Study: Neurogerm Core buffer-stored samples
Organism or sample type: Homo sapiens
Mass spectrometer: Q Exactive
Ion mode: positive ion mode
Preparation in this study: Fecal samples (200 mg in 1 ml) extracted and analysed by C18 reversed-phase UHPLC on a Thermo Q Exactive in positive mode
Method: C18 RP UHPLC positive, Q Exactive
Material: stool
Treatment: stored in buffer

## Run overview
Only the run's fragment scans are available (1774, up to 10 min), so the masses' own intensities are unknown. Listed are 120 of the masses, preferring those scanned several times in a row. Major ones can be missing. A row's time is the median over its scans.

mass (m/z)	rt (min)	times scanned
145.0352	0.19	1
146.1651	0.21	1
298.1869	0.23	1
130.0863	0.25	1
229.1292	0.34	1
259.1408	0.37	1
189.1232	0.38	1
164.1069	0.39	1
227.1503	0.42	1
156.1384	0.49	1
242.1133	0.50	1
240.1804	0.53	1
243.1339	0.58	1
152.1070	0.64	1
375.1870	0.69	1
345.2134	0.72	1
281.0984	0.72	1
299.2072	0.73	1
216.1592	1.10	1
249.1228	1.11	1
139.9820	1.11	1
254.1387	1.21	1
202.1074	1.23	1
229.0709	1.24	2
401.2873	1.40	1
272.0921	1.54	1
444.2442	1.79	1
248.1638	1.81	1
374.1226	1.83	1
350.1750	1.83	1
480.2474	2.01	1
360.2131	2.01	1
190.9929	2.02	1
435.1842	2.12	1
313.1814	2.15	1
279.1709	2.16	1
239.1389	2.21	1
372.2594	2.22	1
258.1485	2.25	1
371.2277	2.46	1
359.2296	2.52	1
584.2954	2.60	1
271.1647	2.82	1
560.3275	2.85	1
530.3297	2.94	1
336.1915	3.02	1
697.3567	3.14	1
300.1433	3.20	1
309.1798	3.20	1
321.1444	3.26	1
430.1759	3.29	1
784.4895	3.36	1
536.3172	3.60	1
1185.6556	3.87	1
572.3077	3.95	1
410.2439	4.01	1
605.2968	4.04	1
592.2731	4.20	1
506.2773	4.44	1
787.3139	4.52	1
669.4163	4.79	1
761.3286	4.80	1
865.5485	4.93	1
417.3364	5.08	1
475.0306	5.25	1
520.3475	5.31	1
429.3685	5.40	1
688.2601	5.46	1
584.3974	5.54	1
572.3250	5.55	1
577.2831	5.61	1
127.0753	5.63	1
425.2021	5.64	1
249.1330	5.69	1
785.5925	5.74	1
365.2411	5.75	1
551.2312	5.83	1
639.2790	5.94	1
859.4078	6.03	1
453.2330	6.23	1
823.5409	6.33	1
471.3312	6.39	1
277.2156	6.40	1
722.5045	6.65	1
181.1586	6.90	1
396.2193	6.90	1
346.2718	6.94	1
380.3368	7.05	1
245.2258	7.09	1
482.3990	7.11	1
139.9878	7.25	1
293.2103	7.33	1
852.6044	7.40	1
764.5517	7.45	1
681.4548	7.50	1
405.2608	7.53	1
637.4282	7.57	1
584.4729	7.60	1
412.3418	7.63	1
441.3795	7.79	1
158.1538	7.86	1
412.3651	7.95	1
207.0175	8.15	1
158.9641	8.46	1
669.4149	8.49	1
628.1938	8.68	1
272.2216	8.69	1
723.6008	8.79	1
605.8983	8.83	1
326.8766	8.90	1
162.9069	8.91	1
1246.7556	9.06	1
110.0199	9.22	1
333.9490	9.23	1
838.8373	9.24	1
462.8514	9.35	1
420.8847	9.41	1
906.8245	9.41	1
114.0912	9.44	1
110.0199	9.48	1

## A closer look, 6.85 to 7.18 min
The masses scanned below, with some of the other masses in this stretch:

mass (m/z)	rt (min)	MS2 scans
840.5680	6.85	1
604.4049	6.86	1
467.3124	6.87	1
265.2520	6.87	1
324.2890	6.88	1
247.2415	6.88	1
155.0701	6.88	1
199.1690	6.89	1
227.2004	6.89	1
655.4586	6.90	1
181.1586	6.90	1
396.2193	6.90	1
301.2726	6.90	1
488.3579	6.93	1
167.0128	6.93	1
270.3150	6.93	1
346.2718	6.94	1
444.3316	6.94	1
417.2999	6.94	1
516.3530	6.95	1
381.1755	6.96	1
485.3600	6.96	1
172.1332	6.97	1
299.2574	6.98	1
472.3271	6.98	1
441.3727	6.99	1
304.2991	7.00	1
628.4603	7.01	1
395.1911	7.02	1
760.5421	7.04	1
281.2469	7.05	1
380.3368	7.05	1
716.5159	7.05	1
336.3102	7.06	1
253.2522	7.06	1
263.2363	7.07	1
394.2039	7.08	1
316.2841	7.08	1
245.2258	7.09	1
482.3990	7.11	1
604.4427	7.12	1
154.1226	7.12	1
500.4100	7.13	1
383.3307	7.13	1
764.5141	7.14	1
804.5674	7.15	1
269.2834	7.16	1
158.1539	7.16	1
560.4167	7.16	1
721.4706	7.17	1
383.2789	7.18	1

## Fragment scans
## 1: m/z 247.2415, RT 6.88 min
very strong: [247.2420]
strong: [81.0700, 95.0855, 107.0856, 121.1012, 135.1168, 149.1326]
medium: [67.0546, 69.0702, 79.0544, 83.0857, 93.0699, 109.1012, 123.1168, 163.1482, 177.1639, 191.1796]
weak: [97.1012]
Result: Ion formula C18H31+; adduct and structure open. Estimated probability 1.00.
Peaks:
  247.2420: C18H31+ (precursor)
  191.1796: C14H23+ (C4H8 lost)
  177.1639: C13H21+ (C5H10 lost)
  163.1482: C12H19+ (C6H12 lost)
  149.1326: C11H17+ (C7H14 lost)
  135.1168: C10H15+ (C8H16 lost)
  123.1168: C9H15+ (C9H16 lost)
  121.1012: C9H13+ (C9H18 lost)
  109.1012: C8H13+ (C10H18 lost)
  107.0856: C8H11+ (C10H20 lost)
  97.1012: C7H13+ (C11H18 lost)
  95.0855: C7H11+ (C11H20 lost)
  93.0699: C7H9+ (C11H22 lost)
  83.0857: C6H11+ (C12H20 lost)
  81.0700: C6H9+ (C12H22 lost)
  79.0544: C6H7+ (C12H24 lost)
  69.0702: C5H9+ (C13H22 lost)
  67.0546: C5H7+ (C13H24 lost)

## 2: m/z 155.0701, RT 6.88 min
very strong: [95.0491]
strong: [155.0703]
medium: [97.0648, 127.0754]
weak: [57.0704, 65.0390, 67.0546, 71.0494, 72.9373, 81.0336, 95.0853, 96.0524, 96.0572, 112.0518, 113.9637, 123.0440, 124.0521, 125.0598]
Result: Ion formula C8H11O3+; adduct and structure open. Estimated probability 1.00.
Peaks:
  155.0703: C8H11O3+ (precursor)
  127.0754: C7H11O2+ (CO lost)
  125.0598: C7H9O2+ (CH2O lost)
  97.0648: C6H9O+ (C2H2O2 lost)
  95.0491: C6H7O+ (C2H4O2 lost)
  81.0336: C5H5O+ (C3H6O2 lost)
  71.0494: C4H7O+ (C4H4O2 lost)
  67.0546: C5H7+ (C3H4O3 lost)

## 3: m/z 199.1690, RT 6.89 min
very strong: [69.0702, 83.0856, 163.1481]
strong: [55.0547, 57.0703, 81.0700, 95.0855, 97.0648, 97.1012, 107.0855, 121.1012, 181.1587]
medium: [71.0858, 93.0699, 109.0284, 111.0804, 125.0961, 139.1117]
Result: Ion formula C12H23O2+; adduct and structure open. Estimated probability 1.00.
Peaks:
  181.1587: C12H21O+ (H2O lost)
  163.1481: C12H19+ (2 H2O lost)
  139.1117: C9H15O+ (C3H8O lost)
  125.0961: C8H13O+ (C4H10O lost)
  121.1012: C9H13+
  111.0804: C7H11O+ (C5H12O lost)
  107.0855: C8H11+
  97.1012: C7H13+ (C5H10O2 lost)
  97.0648: C6H9O+ (C6H14O lost)
  95.0855: C7H11+ (C5H12O2 lost)
  93.0699: C7H9+
  83.0856: C6H11+ (C6H12O2 lost)
  81.0700: C6H9+ (C6H14O2 lost)
  71.0858: C5H11+ (C7H12O2 lost)
  69.0702: C5H9+ (C7H14O2 lost)
  57.0703: C4H9+ (C8H14O2 lost)
  55.0547: C4H7+ (C8H16O2 lost)

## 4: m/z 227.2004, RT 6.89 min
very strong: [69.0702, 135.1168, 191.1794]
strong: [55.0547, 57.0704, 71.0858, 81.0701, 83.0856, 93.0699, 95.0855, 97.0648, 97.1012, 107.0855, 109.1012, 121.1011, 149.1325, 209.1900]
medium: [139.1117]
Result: Ion formula C14H27O2+; adduct and structure open. Estimated probability 1.00.
Peaks:
  209.1900: C14H25O+ (H2O lost)
  191.1794: C14H23+ (2 H2O lost)
  149.1325: C11H17+
  139.1117: C9H15O+ (C5H12O lost)
  121.1011: C9H13+
  109.1012: C8H13+ (C6H14O2 lost)
  107.0855: C8H11+
  97.1012: C7H13+ (C7H14O2 lost)
  97.0648: C6H9O+ (C8H18O lost)
  95.0855: C7H11+ (C7H16O2 lost)
  93.0699: C7H9+
  83.0856: C6H11+ (C8H16O2 lost)
  81.0701: C6H9+ (C8H18O2 lost)
  71.0858: C5H11+ (C9H16O2 lost)
  69.0702: C5H9+ (C9H18O2 lost)
  57.0704: C4H9+ (C10H18O2 lost)
  55.0547: C4H7+ (C10H20O2 lost)

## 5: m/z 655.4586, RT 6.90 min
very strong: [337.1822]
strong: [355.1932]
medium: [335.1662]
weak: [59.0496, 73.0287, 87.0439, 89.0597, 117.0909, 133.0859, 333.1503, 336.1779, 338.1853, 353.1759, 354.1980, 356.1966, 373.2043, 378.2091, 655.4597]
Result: Fragments with one fitting formula: 89.0597 C4H9O2+, 59.0496 C3H7O+.

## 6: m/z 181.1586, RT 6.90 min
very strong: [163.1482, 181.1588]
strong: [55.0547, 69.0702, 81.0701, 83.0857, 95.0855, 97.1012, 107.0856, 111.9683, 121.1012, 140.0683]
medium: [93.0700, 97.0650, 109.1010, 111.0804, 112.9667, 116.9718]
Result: Ion formula C12H21O+; adduct and structure open. Estimated probability 1.00.
Peaks:
  181.1588: C12H21O+ (precursor)
  163.1482: C12H19+ (H2O lost)
  121.1012: C9H13+ (C3H8O lost)
  111.0804: C7H11O+ (C5H10 lost)
  109.1010: C8H13+ (C4H8O lost)
  107.0856: C8H11+ (C4H10O lost)
  97.1012: C7H13+ (C5H8O lost)
  97.0650: C6H9O+ (C6H12 lost)
  95.0855: C7H11+ (C5H10O lost)
  93.0700: C7H9+ (C5H12O lost)
  83.0857: C6H11+ (C6H10O lost)
  81.0701: C6H9+ (C6H12O lost)
  69.0702: C5H9+ (C7H12O lost)
  55.0547: C4H7+ (C8H14O lost)

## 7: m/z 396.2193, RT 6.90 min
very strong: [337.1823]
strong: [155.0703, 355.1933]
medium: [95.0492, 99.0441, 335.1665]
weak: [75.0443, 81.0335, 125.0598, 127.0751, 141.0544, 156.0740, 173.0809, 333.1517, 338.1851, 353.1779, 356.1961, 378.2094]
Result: Candidate ion formulas, none certain: C21H34NO4S+ 0.54. Top candidate: [M+H]+ of C21H33NO4S. If C21H34NO4S+: fragments: 378.2094 C21H32NO3S+, 355.1933 C19H31O4S+, 353.1779 C19H29O4S+, 337.1823 C19H29O3S+, 335.1665 C19H27O3S+, 333.1517 C19H25O3S+, 155.0703 C8H11O3+, 127.0751 C7H11O2+, 125.0598 C7H9O2+, 99.0441 C5H7O2+, 95.0492 C6H7O+.

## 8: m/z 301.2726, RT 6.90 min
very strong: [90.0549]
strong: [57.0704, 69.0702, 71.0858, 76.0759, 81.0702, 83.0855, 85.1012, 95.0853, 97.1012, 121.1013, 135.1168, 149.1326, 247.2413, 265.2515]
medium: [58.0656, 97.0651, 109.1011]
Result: Likely formula C18H36O3 ([M+H]+, ion C18H37O3+). Estimated probability 0.95. Class: Fatty Acyls.
Ranked candidates for C18H36O3 [M+H]+:
  13% 18-hydroxyoctadecanoic acid, O=C(O)CCCCCCCCCCCCCCCCCO
  7% 10(S)-Hydroxyoctadecanoic acid, CCCCCCCCC(O)CCCCCCCCC(=O)O
  80% not listed
Peaks:
  265.2515: C18H33O+ (2 H2O lost)
  247.2413: C18H31+ (3 H2O lost)
  149.1326: C11H17+
  135.1168: C10H15+
  121.1013: C9H13+
  109.1011: C8H13+
  97.1012: C7H13+
  97.0651: C6H9O+
  95.0853: C7H11+
  85.1012: C6H13+
  83.0855: C6H11+
  81.0702: C6H9+
  71.0858: C5H11+
  69.0702: C5H9+
  57.0704: C4H9+

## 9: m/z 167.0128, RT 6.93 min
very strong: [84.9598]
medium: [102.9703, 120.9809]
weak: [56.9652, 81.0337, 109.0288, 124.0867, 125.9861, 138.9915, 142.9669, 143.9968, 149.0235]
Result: Reads as inorganic or metal-containing ion. Estimated probability 0.80.

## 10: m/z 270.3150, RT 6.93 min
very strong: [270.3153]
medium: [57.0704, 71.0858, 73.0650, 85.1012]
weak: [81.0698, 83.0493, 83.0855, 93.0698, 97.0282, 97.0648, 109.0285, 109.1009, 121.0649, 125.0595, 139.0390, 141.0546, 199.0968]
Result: Ion formula C18H40N+; adduct and structure open. This scan alone may not settle the call. Estimated probability 0.97.
Peaks:
  270.3153: C18H40N+ (precursor)
  85.1012: C6H13+ (C12H27N lost)
  71.0858: C5H11+ (C13H29N lost)
  57.0704: C4H9+

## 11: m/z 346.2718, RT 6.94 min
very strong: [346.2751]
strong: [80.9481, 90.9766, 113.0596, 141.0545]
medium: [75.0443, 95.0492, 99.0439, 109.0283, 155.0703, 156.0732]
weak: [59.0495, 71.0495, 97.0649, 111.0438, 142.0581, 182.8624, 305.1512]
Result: Fragments with one fitting formula: 141.0545 C7H9O3+, 113.0596 C6H9O2+, 109.0283 C6H5O2+, 99.0439 C5H7O2+, 97.0649 C6H9O+, 95.0492 C6H7O+, 75.0443 C3H7O2+, 71.0495 C4H7O+, 59.0495 C3H7O+.

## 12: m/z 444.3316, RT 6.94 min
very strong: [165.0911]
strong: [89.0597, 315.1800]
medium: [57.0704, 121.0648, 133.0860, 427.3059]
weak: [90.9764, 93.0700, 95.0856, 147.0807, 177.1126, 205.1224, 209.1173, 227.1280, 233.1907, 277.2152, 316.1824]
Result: Likely CC(C)(C)CC(C)(C)c1ccc(OCCOCCOCCOCCOCCO)cc1 (C24H42O6, [M+NH4]+). Estimated probability 0.76. Class: Benzene and substituted derivatives.
Ranked candidates for C24H42O6 [M+NH4]+:
  76% CC(C)(C)CC(C)(C)c1ccc(OCCOCCOCCOCCOCCO)cc1
  24% not listed
Peaks:
  427.3059: C24H43O6+ (NH3 lost)
  315.1800: C16H27O6+ (*c1ccc(OCCOCCOCCOCCOCCO)cc1)
  233.1907: C16H25O+ (*CCOc1ccc(C(C)(C)CC(C)(C)C)cc1)
  209.1173: C12H17O3+
  165.0911: C10H13O2+
  147.0807: C10H11O+
  121.0648: C8H9O+
  57.0704: C4H9+ (*C(C)(C)C)

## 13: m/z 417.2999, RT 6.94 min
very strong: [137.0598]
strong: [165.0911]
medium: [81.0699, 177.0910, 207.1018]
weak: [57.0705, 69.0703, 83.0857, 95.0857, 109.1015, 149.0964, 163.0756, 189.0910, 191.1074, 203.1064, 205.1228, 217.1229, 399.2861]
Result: Best ion formula, uncertain: C26H41O4+. Estimated probability 0.76.
Peaks:
  217.1229: C14H17O2+
  207.1018: C12H15O3+
  205.1228: C13H17O2+
  203.1064: C13H15O2+
  191.1074: C12H15O2+
  189.0910: C12H13O2+
  177.0910: C11H13O2+
  165.0911: C10H13O2+
  163.0756: C10H11O2+
  149.0964: C10H13O+
  137.0598: C8H9O2+
  109.1015: C8H13+
  95.0857: C7H11+
  83.0857: C6H11+
  81.0699: C6H9+
  69.0703: C5H9+
  57.0705: C4H9+

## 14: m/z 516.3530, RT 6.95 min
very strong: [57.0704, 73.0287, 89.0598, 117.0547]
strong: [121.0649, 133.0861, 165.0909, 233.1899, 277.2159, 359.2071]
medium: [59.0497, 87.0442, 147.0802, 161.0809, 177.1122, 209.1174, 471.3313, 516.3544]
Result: Likely formula C27H46O8 ([M+NH4]+, ion C27H50NO8+). Estimated probability 0.82.
Ranked candidates for C27H46O8 [M+NH4]+:
  16% CC(C)(C)CC(C)(C)c1ccc(OCCOCCOCCOCCOCCOCCOC=O)cc1 (in silico)
  84% not listed
Peaks:
  516.3544: C27H50NO8+ (precursor)
  471.3313: C26H47O7+ (CH3NO lost)
  359.2071: C18H31O7+ (C9H19NO lost)
  277.2159: C18H29O2+
  233.1899: C16H25O+
  209.1174: C12H17O3+
  165.0909: C10H13O2+
  161.0809: C7H13O4+
  147.0802: C10H11O+
  121.0649: C8H9O+
  117.0547: C5H9O3+
  87.0442: C4H7O2+
  73.0287: C3H5O2+
  59.0497: C3H7O+
  57.0704: C4H9+

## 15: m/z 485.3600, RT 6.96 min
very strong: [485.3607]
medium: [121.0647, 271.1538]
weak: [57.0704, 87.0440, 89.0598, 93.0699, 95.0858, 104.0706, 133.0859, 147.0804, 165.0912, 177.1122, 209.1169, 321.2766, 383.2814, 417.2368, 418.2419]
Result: Best ion formula, uncertain: C26H49N2O6+. This ion alone may not settle the call. Estimated probability 0.66.
Peaks:
  485.3607: C26H49N2O6+ (precursor)
  383.2814: C25H37NO2+•
  271.1538: C14H23O5+
  209.1169: C12H17O3+
  165.0912: C10H13O2+
  121.0647: C8H9O+
  104.0706: C4H10NO2+
  87.0440: C4H7O2+
  57.0704: C4H9+

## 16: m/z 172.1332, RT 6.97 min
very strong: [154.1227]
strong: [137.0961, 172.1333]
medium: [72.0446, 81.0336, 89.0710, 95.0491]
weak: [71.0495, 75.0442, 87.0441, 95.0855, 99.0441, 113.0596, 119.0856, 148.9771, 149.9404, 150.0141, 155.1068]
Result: [M+H]+ of C9H17NO2. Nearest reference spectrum gabapentin, NCC1(CC(=O)O)CCCCC1; the fit is partial, so an isomer is as likely. Belongs to Carboxylic acids and derivatives.
Peaks:
  172.1333: C9H18NO2+ (precursor)
  155.1068: C9H15O2+ (NH3 lost)
  154.1227: C9H16NO+ (H2O lost)
  137.0961: C9H13O+ (H2O + NH3 lost)
  119.0856: C9H11+ (2 H2O + NH3 lost)
  95.0855: C7H11+ (C2H7NO2 lost)

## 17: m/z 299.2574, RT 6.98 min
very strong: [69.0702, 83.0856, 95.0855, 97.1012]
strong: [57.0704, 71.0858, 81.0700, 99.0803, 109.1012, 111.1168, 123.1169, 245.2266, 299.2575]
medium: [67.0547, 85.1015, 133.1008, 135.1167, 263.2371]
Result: Ion formula C18H35O3+; adduct and structure open. Estimated probability 1.00.
Peaks:
  299.2575: C18H35O3+ (precursor)
  263.2371: C18H31O+ (2 H2O lost)
  245.2266: C18H29+ (3 H2O lost)
  135.1167: C10H15+
  133.1008: C10H13+
  123.1169: C9H15+ (C9H20O3 lost)
  111.1168: C8H15+ (C10H20O3 lost)
  109.1012: C8H13+ (C10H22O3 lost)
  99.0803: C6H11O+
  97.1012: C7H13+
  95.0855: C7H11+
  85.1015: C6H13+
  83.0856: C6H11+
  81.0700: C6H9+
  71.0858: C5H11+
  69.0702: C5H9+
  67.0547: C5H7+
  57.0704: C4H9+

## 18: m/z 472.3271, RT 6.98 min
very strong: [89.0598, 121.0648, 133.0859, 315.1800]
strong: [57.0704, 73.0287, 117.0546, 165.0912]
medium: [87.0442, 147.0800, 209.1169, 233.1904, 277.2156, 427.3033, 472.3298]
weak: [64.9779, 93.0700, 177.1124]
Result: Likely formula C25H42O7 ([M+NH4]+, ion C25H46NO7+). Estimated probability 0.79. Class: Benzene and substituted derivatives.
Ranked candidates for C25H42O7 [M+NH4]+:
  17% CC(C)(C)CC(C)(C)c1ccc(OCCOCCOCCOCCOCCOC=O)cc1 (in silico)
  83% not listed
Peaks:
  472.3298: C25H46NO7+ (precursor)
  315.1800: C16H27O6+ (C9H19NO lost)
  277.2156: C18H29O2+ (C7H17NO5 lost)
  233.1904: C16H25O+
  209.1169: C12H17O3+
  165.0912: C10H13O2+
  147.0800: C10H11O+
  121.0648: C8H9O+
  117.0546: C5H9O3+
  93.0700: C7H9+
  87.0442: C4H7O2+
  73.0287: C3H5O2+
  57.0704: C4H9+

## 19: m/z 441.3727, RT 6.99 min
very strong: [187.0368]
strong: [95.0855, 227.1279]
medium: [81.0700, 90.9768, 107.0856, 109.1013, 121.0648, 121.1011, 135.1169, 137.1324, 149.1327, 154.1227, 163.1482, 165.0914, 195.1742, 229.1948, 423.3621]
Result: Likely formula C30H48O2 ([M+H]+, ion C30H49O2+). Estimated probability 0.75.
Peaks:
  423.3621: C30H47O+ (H2O lost)
  229.1948: C17H25+
  195.1742: C13H23O+
  165.0914: C10H13O2+
  163.1482: C12H19+
  149.1327: C11H17+
  137.1324: C10H17+
  135.1169: C10H15+
  121.1011: C9H13+
  121.0648: C8H9O+
  109.1013: C8H13+
  107.0856: C8H11+
  95.0855: C7H11+
  81.0700: C6H9+

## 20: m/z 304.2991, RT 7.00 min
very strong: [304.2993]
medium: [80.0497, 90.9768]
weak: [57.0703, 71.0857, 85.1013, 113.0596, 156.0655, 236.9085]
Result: [M]+ of C21H38N; a weak lead is Cetylpyridinium, CCCCCCCCCCCCCCCC[n+]1ccccc1 or something close to it. Estimated probability 0.52. Class: Pyridines and derivatives.
Peaks:
  304.2993: C21H38N+ (precursor)
  80.0497: C5H6N+
  71.0857: C5H11+
  57.0703: C4H9+

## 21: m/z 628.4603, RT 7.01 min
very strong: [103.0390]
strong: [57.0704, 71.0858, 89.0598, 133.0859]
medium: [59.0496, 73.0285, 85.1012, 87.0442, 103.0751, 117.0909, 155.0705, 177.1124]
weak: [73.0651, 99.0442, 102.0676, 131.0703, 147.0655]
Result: [M+NH4]+ of C31H62O11; a weak lead is CCCCCCCCCCCCCOCCOCCOCCOCCOCCOCCOCCOCCOCC(=O)O or something close to it. Estimated probability 0.57. Class: Carboxylic acids and derivatives.
Peaks:
  177.1124: C8H17O4+
  155.0705: C8H11O3+
  147.0655: C6H11O4+
  133.0859: C6H13O3+
  131.0703: C6H11O3+
  117.0909: C6H13O2+
  103.0751: C5H11O2+
  103.0390: C4H7O3+
  99.0442: C5H7O2+
  89.0598: C4H9O2+
  87.0442: C4H7O2+
  85.1012: C6H13+
  73.0651: C4H9O+
  73.0285: C3H5O2+
  71.0858: C5H11+
  59.0496: C3H7O+
  57.0704: C4H9+

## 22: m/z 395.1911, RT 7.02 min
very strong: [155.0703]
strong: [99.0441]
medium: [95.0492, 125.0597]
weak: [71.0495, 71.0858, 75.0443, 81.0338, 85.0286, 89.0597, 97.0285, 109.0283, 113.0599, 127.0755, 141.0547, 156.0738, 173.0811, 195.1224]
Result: Likely formula C17H30O10 ([M+H]+, ion C17H31O10+). Estimated probability 0.80.
Ranked candidates for C17H30O10 [M+H]+:
  10% COCC1OC(OC2C3COC(O3)C(OC)C2OC)C(OC)C(OC)C1O (in silico)
  3% COCC1OC(OC2C3COC(O3)C(O)C2OC)C(OC)C(OC)C1OC (in silico)
  3% COCC1OC(OC2C=C(OC)C(O)OC2CO)C(OC)C(OC)C1OC
  3% COCC1OC(OC2C3COC(O3)C(OC)C2OC)C(O)C(OC)C1OC (in silico)
  81% not listed
Peaks:
  173.0811: C8H13O4+
  155.0703: C8H11O3+
  141.0547: C7H9O3+
  127.0755: C7H11O2+
  125.0597: C7H9O2+
  113.0599: C6H9O2+
  99.0441: C5H7O2+
  95.0492: C6H7O+
  81.0338: C5H5O+
  75.0443: C3H7O2+

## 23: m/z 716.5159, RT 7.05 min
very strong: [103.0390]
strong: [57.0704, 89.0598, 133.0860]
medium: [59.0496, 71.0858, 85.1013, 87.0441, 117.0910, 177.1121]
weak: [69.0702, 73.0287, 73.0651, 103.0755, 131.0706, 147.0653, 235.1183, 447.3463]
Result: Likely formula C35H70O13 ([M+NH4]+, ion C35H74NO13+). Estimated probability 0.93.
Ranked candidates for C35H70O13 [M+NH4]+:
  49% CCCCCCCCCCCCCOCCOCCOCCOCCOCCOCCOCCOCCOCCOCCOCC(=O)O
  51% not listed
Peaks:
  235.1183: C10H19O6+
  177.1121: C8H17O4+
  147.0653: C6H11O4+
  133.0860: C6H13O3+
  131.0706: C6H11O3+
  117.0910: C6H13O2+
  103.0755: C5H11O2+
  103.0390: C4H7O3+
  89.0598: C4H9O2+
  87.0441: C4H7O2+
  85.1013: C6H13+
  73.0651: C4H9O+
  73.0287: C3H5O2+
  71.0858: C5H11+
  69.0702: C5H9+
  59.0496: C3H7O+
  57.0704: C4H9+

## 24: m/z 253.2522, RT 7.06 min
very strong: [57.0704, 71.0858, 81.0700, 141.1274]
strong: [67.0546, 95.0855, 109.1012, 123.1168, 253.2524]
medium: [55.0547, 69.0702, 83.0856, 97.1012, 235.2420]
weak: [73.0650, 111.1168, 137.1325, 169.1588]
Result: Ion formula C17H33O+; adduct and structure open. Estimated probability 1.00. Class: Fatty Acyls.
Peaks:
  253.2524: C17H33O+ (precursor)
  235.2420: C17H31+ (H2O lost)
  169.1588: C11H21O+ (C6H12 lost)
  141.1274: C9H17O+ (C8H16 lost)
  137.1325: C10H17+ (C7H16O lost)
  123.1168: C9H15+ (C8H18O lost)
  111.1168: C8H15+ (C9H18O lost)
  109.1012: C8H13+ (C9H20O lost)
  97.1012: C7H13+ (C10H20O lost)
  95.0855: C7H11+ (C10H22O lost)
  83.0856: C6H11+ (C11H22O lost)
  81.0700: C6H9+ (C11H24O lost)
  73.0650: C4H9O+ (C13H24 lost)
  71.0858: C5H11+ (C12H22O lost)
  69.0702: C5H9+ (C12H24O lost)
  67.0546: C5H7+ (C12H26O lost)
  57.0704: C4H9+ (C13H24O lost)
  55.0547: C4H7+ (C13H26O lost)

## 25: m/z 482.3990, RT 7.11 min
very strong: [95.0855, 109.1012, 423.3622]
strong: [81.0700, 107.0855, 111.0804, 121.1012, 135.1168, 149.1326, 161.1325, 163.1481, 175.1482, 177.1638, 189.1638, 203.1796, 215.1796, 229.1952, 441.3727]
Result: Ion formula C32H52NO2+; adduct and structure open. This ion alone may not settle the call. Estimated probability 0.98.
Peaks:
  441.3727: C30H49O2+ (C2H3N lost)
  423.3622: C30H47O+ (C2H5NO lost)
  229.1952: C17H25+
  215.1796: C16H23+
  203.1796: C15H23+
  189.1638: C14H21+
  177.1638: C13H21+
  175.1482: C13H19+
  163.1481: C12H19+
  161.1325: C12H17+
  149.1326: C11H17+
  135.1168: C10H15+
  121.1012: C9H13+
  111.0804: C7H11O+
  109.1012: C8H13+
  107.0855: C8H11+
  95.0855: C7H11+
  81.0700: C6H9+

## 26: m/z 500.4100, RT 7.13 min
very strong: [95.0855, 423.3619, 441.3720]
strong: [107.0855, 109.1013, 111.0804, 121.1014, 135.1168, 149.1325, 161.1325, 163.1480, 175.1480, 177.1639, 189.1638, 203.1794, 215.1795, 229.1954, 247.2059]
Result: Best ion formula, uncertain: C32H54NO3+. Estimated probability 0.76.
Peaks:
  441.3720: C30H49O2+ (C2H5NO lost)
  423.3619: C30H47O+ (C2H7NO2 lost)
  247.2059: C17H27O+
  229.1954: C17H25+
  215.1795: C16H23+
  203.1794: C15H23+
  189.1638: C14H21+
  177.1639: C13H21+
  175.1480: C13H19+
  163.1480: C12H19+
  161.1325: C12H17+
  149.1325: C11H17+
  135.1168: C10H15+
  121.1014: C9H13+
  111.0804: C7H11O+
  109.1013: C8H13+
  107.0855: C8H11+
  95.0855: C7H11+

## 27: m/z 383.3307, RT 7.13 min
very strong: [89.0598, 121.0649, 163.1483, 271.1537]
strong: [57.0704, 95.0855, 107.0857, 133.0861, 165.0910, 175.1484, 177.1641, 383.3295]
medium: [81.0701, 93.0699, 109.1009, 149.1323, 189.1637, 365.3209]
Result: Ion formula C27H43O+; adduct and structure open. Estimated probability 0.99.
Peaks:
  383.3295: C27H43O+ (precursor)
  365.3209: C27H41+ (H2O lost)
  189.1637: C14H21+ (C13H22O lost)
  177.1641: C13H21+
  175.1484: C13H19+
  163.1483: C12H19+
  149.1323: C11H17+
  121.0649: C8H9O+
  109.1009: C8H13+
  107.0857: C8H11+
  95.0855: C7H11+
  93.0699: C7H9+
  81.0701: C6H9+
  57.0704: C4H9+

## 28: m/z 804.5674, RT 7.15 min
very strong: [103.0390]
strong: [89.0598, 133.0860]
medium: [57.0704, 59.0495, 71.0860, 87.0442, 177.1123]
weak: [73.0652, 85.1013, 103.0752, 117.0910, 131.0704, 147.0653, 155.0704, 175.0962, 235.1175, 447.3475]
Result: Likely formula C39H78O15 ([M+NH4]+, ion C39H82NO15+). Estimated probability 0.98. Class: Carboxylic acids and derivatives.
Ranked candidates for C39H78O15 [M+NH4]+:
  44% CCCCCCCCCCCCCOCCOCCOCCOCCOCCOCCOCCOCCOCCOCCOCCOCCOCC(=O)O
  3% CCCCCCCCCCCCCOC(=O)COCCOCCOCCOCCOCCOCCOCCOCCOCCOCCOCCOCCO (in silico)
  3% CCCCCCCCCCCCOCCOCCOCCOCCOCCOCCOCCOCCOCCOCCOCCOCCOCC(=O)OC
  50% not listed
Peaks:
  177.1123: C8H17O4+
  175.0962: C8H15O4+
  155.0704: C8H11O3+
  147.0653: C6H11O4+
  133.0860: C6H13O3+
  131.0704: C6H11O3+
  117.0910: C6H13O2+
  103.0752: C5H11O2+
  103.0390: C4H7O3+
  89.0598: C4H9O2+
  87.0442: C4H7O2+
  85.1013: C6H13+
  73.0652: C4H9O+
  71.0860: C5H11+
  59.0495: C3H7O+
  57.0704: C4H9+

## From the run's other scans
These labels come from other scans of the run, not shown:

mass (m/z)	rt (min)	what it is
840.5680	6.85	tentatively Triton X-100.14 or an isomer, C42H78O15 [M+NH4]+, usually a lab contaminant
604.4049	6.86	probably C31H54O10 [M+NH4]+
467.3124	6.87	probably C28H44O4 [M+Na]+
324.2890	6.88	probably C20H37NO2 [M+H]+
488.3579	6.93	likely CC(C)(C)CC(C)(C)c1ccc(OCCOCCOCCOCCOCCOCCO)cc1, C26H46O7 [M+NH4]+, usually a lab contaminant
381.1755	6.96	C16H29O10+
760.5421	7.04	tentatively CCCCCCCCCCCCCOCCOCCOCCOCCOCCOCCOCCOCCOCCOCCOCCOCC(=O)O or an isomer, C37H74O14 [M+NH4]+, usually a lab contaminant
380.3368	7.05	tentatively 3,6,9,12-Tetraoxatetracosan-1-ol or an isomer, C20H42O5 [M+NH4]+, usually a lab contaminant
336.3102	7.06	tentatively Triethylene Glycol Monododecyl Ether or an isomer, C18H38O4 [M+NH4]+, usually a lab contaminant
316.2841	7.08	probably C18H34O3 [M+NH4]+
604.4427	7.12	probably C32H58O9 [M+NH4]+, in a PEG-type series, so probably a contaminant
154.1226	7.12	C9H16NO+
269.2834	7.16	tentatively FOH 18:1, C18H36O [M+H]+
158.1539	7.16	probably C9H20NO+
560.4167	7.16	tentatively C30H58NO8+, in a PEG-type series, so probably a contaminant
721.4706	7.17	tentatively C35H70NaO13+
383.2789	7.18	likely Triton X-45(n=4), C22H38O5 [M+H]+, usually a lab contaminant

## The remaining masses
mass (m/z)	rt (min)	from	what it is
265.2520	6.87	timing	probably [M+H-2H2O]+ of the molecule that gives 301.2726 (C18H36O3)
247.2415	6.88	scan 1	C18H31+
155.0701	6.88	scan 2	C8H11O3+
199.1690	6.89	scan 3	C12H23O2+
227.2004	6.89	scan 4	C14H27O2+
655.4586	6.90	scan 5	unlabelled
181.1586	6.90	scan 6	C12H21O+
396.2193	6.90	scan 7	unlabelled
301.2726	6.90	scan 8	probably C18H36O3 [M+H]+
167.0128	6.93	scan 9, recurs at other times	probably an inorganic or metal-containing ion (perhaps background, or a peak's tail)
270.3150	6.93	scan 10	probably C18H40N+
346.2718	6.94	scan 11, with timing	probably [M+Na]+ of the molecule that gives 324.2890 (C20H37NO2)
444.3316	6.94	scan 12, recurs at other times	likely CC(C)(C)CC(C)(C)c1ccc(OCCOCCOCCOCCOCCO)cc1, C24H42O6 [M+NH4]+, usually a lab contaminant (perhaps background, or a peak's tail)
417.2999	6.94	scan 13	tentatively C26H41O4+
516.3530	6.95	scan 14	probably C27H46O8 [M+NH4]+
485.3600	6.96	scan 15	tentatively C26H49N2O6+
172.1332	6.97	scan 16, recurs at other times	tentatively gabapentin or an isomer, C9H17NO2 [M+H]+ (perhaps background, or a peak's tail)
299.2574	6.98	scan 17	C18H35O3+
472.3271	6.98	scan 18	probably C25H42O7 [M+NH4]+
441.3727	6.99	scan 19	probably C30H48O2 [M+H]+
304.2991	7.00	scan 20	tentatively Cetylpyridinium or an isomer, C21H38N [M]+, usually a lab contaminant
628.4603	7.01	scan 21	tentatively CCCCCCCCCCCCCOCCOCCOCCOCCOCCOCCOCCOCCOCC(=O)O or an isomer, C31H62O11 [M+NH4]+, usually a lab contaminant
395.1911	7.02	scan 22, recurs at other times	probably C17H30O10 [M+H]+ (perhaps background, or a peak's tail)
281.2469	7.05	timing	probably [M+H-H2O]+ of the molecule that gives 316.2841 (C18H34O3)
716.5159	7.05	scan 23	probably C35H70O13 [M+NH4]+
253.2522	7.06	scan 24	C17H33O+
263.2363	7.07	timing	probably [M+H-2H2O]+ of the molecule that gives 316.2841 (C18H34O3)
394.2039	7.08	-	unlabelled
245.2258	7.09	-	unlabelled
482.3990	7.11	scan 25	probably C32H52NO2+
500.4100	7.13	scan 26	tentatively C32H54NO3+
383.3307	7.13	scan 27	C27H43O+
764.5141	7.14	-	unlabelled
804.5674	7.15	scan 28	probably C39H78O15 [M+NH4]+

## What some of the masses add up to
- At 6.88 min, 2 masses probably come from one molecule, C20H37NO2: 324.2890 [M+H]+ and 346.2718 [M+Na]+.
- At 6.90 min, 2 masses probably come from one molecule, C18H36O3: 301.2726 [M+H]+ and 265.2520 [M+H-2H2O]+.
- At 7.08 min, 3 masses probably come from one molecule, C18H34O3: 316.2841 [M+NH4]+, 281.2469 [M+H-H2O]+ and 263.2363 [M+H-2H2O]+.